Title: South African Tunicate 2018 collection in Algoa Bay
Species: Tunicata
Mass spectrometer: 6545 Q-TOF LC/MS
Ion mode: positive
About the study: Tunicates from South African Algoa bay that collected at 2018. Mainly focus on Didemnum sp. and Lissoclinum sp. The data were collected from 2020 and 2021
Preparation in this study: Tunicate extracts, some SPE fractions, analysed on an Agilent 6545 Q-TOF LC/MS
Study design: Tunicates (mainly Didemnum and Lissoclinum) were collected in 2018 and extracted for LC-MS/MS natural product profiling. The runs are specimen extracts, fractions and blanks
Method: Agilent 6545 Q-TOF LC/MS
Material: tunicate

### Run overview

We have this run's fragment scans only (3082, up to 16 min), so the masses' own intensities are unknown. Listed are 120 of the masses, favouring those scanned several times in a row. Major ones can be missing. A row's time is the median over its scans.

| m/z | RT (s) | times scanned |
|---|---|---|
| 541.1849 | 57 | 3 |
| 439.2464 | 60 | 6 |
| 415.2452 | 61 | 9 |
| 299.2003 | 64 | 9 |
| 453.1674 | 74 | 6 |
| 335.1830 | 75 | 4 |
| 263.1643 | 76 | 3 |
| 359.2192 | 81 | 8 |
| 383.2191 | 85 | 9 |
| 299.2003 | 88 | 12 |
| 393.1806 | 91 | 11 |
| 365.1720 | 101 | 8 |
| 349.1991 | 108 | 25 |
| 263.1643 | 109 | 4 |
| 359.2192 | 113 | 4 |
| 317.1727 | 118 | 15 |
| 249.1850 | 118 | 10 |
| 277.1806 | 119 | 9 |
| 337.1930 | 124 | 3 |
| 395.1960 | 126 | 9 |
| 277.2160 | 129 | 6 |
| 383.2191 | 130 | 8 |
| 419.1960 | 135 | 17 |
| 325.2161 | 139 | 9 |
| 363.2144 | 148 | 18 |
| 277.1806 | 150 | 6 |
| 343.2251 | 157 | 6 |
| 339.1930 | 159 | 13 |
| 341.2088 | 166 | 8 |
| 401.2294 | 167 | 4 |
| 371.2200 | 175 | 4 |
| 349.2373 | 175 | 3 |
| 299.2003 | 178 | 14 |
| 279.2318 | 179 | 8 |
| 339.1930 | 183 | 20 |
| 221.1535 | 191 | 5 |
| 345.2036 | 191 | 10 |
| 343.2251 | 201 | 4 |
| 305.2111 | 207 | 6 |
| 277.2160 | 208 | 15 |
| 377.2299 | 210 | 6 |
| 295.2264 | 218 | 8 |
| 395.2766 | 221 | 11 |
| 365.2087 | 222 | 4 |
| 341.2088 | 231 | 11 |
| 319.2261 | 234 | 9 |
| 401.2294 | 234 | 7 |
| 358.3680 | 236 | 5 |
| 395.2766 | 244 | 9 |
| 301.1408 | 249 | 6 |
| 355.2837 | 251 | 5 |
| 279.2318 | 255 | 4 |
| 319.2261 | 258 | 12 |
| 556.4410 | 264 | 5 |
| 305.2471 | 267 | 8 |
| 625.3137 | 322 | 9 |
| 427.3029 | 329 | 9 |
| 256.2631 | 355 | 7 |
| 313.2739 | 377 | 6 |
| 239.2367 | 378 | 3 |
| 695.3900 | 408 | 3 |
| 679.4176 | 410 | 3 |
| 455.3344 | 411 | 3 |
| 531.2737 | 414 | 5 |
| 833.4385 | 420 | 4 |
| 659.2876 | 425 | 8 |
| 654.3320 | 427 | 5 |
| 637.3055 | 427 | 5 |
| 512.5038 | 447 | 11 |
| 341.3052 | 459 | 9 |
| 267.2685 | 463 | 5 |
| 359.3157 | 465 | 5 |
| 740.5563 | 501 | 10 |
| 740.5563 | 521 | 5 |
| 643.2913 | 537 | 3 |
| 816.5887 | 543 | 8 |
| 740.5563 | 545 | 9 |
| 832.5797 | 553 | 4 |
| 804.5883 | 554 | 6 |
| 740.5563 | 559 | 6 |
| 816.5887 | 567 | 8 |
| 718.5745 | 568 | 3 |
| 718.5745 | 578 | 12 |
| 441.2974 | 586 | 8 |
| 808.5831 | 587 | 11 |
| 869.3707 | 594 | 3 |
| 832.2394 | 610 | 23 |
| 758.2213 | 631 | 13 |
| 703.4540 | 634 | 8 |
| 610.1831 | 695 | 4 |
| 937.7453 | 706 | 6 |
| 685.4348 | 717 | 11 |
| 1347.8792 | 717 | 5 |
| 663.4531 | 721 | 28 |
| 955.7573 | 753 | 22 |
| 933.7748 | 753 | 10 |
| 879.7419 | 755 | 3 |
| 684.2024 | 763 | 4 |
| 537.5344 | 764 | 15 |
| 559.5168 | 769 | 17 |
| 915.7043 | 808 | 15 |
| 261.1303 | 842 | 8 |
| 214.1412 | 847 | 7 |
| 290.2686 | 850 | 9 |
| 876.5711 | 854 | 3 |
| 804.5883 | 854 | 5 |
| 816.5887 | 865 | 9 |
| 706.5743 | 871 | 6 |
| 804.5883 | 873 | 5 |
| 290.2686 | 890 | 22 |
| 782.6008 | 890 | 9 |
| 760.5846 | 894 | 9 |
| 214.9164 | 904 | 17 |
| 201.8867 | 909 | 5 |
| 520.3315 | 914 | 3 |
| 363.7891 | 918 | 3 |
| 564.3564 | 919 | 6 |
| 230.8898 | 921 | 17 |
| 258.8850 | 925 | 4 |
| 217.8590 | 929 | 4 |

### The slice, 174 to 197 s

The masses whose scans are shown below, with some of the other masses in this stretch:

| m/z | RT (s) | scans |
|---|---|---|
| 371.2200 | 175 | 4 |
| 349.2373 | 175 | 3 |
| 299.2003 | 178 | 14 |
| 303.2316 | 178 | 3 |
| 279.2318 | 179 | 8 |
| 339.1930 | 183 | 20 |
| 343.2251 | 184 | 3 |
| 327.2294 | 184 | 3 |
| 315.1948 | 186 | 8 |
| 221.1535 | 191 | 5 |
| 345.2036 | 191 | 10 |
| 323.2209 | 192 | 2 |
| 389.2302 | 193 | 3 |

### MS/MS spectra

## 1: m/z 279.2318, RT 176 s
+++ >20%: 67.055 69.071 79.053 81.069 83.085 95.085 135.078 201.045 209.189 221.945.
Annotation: Fragments with one fitting formula: 95.085 C7H11+, 83.085 C6H11+, 81.069 C6H9+, 79.053 C6H7+, 67.055 C5H7+.

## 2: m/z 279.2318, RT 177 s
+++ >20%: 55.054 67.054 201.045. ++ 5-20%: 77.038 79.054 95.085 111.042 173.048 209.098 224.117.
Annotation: The ion is C18H31O2+. Confidence 0.99.

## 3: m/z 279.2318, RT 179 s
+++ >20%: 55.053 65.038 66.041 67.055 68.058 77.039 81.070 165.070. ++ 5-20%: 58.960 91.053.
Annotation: The ion is C18H31O2+. Confidence 1.00. Likely class: Fatty Acyls.

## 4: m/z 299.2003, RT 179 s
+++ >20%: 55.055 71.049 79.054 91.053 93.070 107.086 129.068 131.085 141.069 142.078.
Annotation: The ion is C20H27O2+. Confidence 0.99.
Possible structures (probability): Norethynodrel, C#CC1(O)CCC2C3CCC4=C(CCC(=O)C4)C3CCC21C as [M+H]+ 9% | 15-deoxy-PGJ2, CCCCCC=CC=C1C(=O)C=CC1CC=CCCCC(=O)O as [M+H-H2O]+ 5% | Norethindrone, C#CC1(O)CCC2C3CCC4=CC(=O)CCC4C3CCC21C as [M+H]+ 5% | other 81%

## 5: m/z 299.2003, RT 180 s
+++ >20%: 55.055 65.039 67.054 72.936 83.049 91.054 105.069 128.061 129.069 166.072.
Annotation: The ion is C20H27O2+. Confidence 0.98.
Possible structures (probability): Norethindrone, C#CC1(O)CCC2C3CCC4=CC(=O)CCC4C3CCC21C as [M+H]+ 6% | 15-deoxy-PGJ2, CCCCCC=CC=C1C(=O)C=CC1CC=CCCCC(=O)O as [M+H-H2O]+ 6% | Norethynodrel, C#CC1(O)CCC2C3CCC4=C(CCC(=O)C4)C3CCC21C as [M+H]+ 5% | other 83%

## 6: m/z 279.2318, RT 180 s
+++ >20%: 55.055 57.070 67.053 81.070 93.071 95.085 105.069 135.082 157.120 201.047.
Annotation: The ion is C18H31O2+. Confidence 1.00.

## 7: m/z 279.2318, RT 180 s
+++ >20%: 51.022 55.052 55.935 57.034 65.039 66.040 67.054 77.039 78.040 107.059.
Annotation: The ion is C18H31O2+. Confidence 0.91.

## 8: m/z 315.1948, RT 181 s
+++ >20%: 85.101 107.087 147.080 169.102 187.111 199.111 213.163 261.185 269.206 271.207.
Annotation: The ion is C20H27O3+. Confidence 0.91.

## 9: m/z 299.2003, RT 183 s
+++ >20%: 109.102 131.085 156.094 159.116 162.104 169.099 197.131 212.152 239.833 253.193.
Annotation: Ion formula probably C20H27O2+.

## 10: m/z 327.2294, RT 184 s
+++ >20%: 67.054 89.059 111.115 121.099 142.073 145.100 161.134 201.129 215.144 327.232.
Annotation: Fragments with one fitting formula: 89.059 C4H9O2+, 67.054 C5H7+.

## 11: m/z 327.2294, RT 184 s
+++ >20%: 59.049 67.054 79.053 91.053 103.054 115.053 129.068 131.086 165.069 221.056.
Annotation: Likely formula C20H32O2 ([M+Na]+, ion C20H32NaO2+). Confidence 0.75.

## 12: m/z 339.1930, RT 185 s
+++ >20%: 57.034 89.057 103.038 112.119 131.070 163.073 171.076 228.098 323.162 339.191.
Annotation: The ion is C20H28NaO3+. Another ion of the same compound would help confirm this.

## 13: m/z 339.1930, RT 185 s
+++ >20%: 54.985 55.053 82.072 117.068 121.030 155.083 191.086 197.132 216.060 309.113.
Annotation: The ion is C20H28NaO3+. Another ion of the same compound would help confirm this.

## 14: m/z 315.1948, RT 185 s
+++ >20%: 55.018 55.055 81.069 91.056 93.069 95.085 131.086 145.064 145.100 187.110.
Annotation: The ion is C20H27O3+. Confidence 0.96.

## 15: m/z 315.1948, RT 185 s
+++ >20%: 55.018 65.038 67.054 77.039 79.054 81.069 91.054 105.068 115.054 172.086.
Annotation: The ion is C20H27O3+. Confidence 0.99.

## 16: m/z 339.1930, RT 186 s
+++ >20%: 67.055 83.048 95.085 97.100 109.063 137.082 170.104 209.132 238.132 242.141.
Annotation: The ion is C20H28NaO3+. Another ion of the same compound would help confirm this. Confidence 0.98.

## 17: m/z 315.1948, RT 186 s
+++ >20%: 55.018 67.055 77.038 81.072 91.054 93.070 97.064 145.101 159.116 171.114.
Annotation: The ion is C20H27O3+. Confidence 0.99.

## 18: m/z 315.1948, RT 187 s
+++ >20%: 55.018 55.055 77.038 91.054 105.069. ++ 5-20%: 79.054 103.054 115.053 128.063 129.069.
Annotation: Likely formula C20H26O3 ([M+H]+, ion C20H27O3+). Confidence 0.84.
Possible structures (probability): 4-Oxoretinoic acid, CC(C=CC1=C(C)C(=O)CCC1(C)C)=CC=CC(C)=CC(=O)O as [M+H]+ 16% | CCC=CCC1C=CC2C=CC(=O)C2CC=CCCCC(=O)O1 as [M+H]+ 3% | 15-deoxyprostaglandin J3, CCC=CCC=CC=C1C(=O)C=CC1CC=CCCCC(=O)O as [M+H]+ 3% | C=CC(O)C#CC#CC(O)C=CCCCCCCCCOC(C)=O as [M+H-H2O]+ 3% | other 75%

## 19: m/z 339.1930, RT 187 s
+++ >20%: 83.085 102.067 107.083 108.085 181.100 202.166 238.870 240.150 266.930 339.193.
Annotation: Ion formula probably C20H28NaO3+. Confidence 0.57.

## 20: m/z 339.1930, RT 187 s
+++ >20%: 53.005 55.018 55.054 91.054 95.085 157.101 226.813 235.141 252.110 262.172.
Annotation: Ion formula probably C20H28NaO3+. Confidence 0.68.
Possible structures for C20H28O3 [M+Na]+ (probability): 5,6-epoxyretinoate, CC(C=CC12OC1(C)CCCC2(C)C)=CC=CC(C)=CC(=O)O 17% | Isopetasin, CC=C(C)C(=O)OC1CCC2=CC(=O)C(=C(C)C)CC2(C)C1C 6% | other 77%

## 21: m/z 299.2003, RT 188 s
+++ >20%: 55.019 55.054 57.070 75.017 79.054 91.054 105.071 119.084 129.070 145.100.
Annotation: The ion is C20H27O2+. Confidence 0.99.

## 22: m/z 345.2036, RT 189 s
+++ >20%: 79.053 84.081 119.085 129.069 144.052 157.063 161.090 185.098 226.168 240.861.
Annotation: Fragments with one fitting formula: 129.069 C10H9+, 119.085 C9H11+, 84.081 C5H10N+.

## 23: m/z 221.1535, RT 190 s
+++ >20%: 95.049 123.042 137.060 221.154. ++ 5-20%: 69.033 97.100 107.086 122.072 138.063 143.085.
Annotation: The ion is C14H21O2+. Confidence 0.98.
Possible structures for C14H20O2 [M+H]+ (probability): 2-(6-methylheptan-2-yl)cyclohexa-2,5-diene-1,4-dione, CC(C)CCCC(C)C1=CC(=O)C=CC1=O 13% | 1-(3-hexoxyphenyl)ethanone, CCCCCCOc1cccc(C(C)=O)c1 5% | other 82%

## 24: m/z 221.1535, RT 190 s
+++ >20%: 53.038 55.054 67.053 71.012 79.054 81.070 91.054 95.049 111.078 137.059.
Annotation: The ion is C14H21O2+. Confidence 0.99.

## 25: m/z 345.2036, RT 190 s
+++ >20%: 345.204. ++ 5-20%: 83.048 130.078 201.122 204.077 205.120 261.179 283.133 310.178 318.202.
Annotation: Ion formula probably C19H30NaO4+. This scan alone may not settle the call.

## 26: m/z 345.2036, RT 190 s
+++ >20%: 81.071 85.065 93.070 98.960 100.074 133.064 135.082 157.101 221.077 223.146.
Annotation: Ion formula probably C19H30NaO4+. This scan alone may not settle the call. Confidence 0.83.
Possible structures for C19H30O4 [M+Na]+ (probability): Rapanone, CCCCCCCCCCCCCC1=C(O)C(=O)C=C(O)C1=O 6% | decylubiquinone, CCCCCCCCCCC1=C(C)C(=O)C(OC)=C(OC)C1=O 5% | other 89%

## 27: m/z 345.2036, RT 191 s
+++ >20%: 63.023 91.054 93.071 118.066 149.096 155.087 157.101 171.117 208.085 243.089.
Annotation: Ion formula probably C19H30NaO4+. This scan alone may not settle the call. Confidence 0.83.
Possible structures for C19H30O4 [M+Na]+ (probability): Rapanone, CCCCCCCCCCCCCC1=C(O)C(=O)C=C(O)C1=O 6% | decylubiquinone, CCCCCCCCCCC1=C(C)C(=O)C(OC)=C(OC)C1=O 5% | other 89%

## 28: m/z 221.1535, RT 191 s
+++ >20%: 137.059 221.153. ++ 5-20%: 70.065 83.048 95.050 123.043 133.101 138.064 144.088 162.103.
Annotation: Fragments with one fitting formula: 133.101 C10H13+, 95.050 C6H7O+, 70.065 C4H8N+.

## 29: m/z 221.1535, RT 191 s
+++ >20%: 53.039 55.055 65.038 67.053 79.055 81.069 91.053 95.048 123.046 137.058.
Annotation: The ion is C14H21O2+. Confidence 0.99.

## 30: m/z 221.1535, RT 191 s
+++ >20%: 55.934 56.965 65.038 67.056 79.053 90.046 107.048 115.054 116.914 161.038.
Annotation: Ion formula probably C14H21O2+.

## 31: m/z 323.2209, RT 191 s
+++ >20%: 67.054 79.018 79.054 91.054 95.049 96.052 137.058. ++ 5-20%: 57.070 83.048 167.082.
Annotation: Ion formula probably C19H31O4+. Confidence 0.57.
Possible structures for C19H30O4 [M+H]+ (probability): 3-[(Z)-7-hydroxyhexadec-1-en-3,5-diynoxy]propane-1,2-diol, CCCCCCCCCC(O)C#CC#CC=COCC(O)CO 19% | Rapanone, CCCCCCCCCCCCCC1=C(O)C(=O)C=C(O)C1=O 10% | other 71%

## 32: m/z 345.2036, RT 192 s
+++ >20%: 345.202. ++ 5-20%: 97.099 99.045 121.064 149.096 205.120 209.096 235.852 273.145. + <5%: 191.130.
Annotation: Ion formula probably C19H30NaO4+. This scan alone may not settle the call.

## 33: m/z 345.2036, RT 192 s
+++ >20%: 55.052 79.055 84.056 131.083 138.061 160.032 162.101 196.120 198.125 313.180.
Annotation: Ion formula probably C19H30NaO4+. This scan alone may not settle the call.

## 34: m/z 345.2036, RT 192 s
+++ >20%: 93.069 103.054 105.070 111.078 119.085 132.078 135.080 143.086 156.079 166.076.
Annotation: Ion formula probably C19H30NaO4+. This scan alone may not settle the call. Confidence 0.83.
Possible structures for C19H30O4 [M+Na]+ (probability): Rapanone, CCCCCCCCCCCCCC1=C(O)C(=O)C=C(O)C1=O 6% | decylubiquinone, CCCCCCCCCCC1=C(C)C(=O)C(OC)=C(OC)C1=O 5% | other 89%

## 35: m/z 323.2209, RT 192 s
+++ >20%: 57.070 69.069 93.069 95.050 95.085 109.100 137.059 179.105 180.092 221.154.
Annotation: Ion formula probably C19H31O4+. Confidence 0.85.
Possible structures for C19H30O4 [M+H]+ (probability): Rapanone, CCCCCCCCCCCCCC1=C(O)C(=O)C=C(O)C1=O 24% | other 76%

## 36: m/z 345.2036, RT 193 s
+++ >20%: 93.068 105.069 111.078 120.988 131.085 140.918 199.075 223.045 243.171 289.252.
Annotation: Ion formula probably C19H30NaO4+. Confidence 0.71.

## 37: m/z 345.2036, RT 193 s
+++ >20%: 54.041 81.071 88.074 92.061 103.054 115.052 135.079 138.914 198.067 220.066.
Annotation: Ion formula probably C19H30NaO4+. This scan alone may not settle the call.

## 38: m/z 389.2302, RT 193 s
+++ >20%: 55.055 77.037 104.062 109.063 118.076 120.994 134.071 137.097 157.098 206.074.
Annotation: Fragments with one fitting formula: 137.097 C9H13O+, 134.071 C7H8N3+, 55.055 C4H7+.

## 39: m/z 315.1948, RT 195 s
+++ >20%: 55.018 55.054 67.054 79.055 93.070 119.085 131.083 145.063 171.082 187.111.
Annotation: The ion is C20H27O3+.

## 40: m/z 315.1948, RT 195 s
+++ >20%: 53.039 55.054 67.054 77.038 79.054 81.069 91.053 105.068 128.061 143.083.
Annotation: The ion is C20H27O3+. Confidence 1.00.

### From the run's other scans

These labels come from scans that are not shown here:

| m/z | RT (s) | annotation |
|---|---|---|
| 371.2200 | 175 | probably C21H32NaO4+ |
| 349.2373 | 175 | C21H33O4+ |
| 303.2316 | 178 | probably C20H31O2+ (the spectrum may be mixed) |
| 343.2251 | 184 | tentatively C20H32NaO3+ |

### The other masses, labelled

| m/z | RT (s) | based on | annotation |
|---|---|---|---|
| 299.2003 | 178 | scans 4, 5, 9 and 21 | C20H27O2+ |
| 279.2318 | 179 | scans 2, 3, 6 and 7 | C18H31O2+ |
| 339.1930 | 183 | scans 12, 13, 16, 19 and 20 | probably C20H28NaO3+ |
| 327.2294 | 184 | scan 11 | probably C20H32O2 [M+Na]+ |
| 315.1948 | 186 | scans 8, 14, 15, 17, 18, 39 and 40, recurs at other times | probably C20H26O3 [M+H]+ (perhaps background, or a peak's tail) |
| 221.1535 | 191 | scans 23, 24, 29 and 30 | C14H21O2+ |
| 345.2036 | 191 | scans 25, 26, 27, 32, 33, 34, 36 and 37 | tentatively C19H30NaO4+ |
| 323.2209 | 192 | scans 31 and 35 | tentatively C19H31O4+ |
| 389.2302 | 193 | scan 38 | not assigned |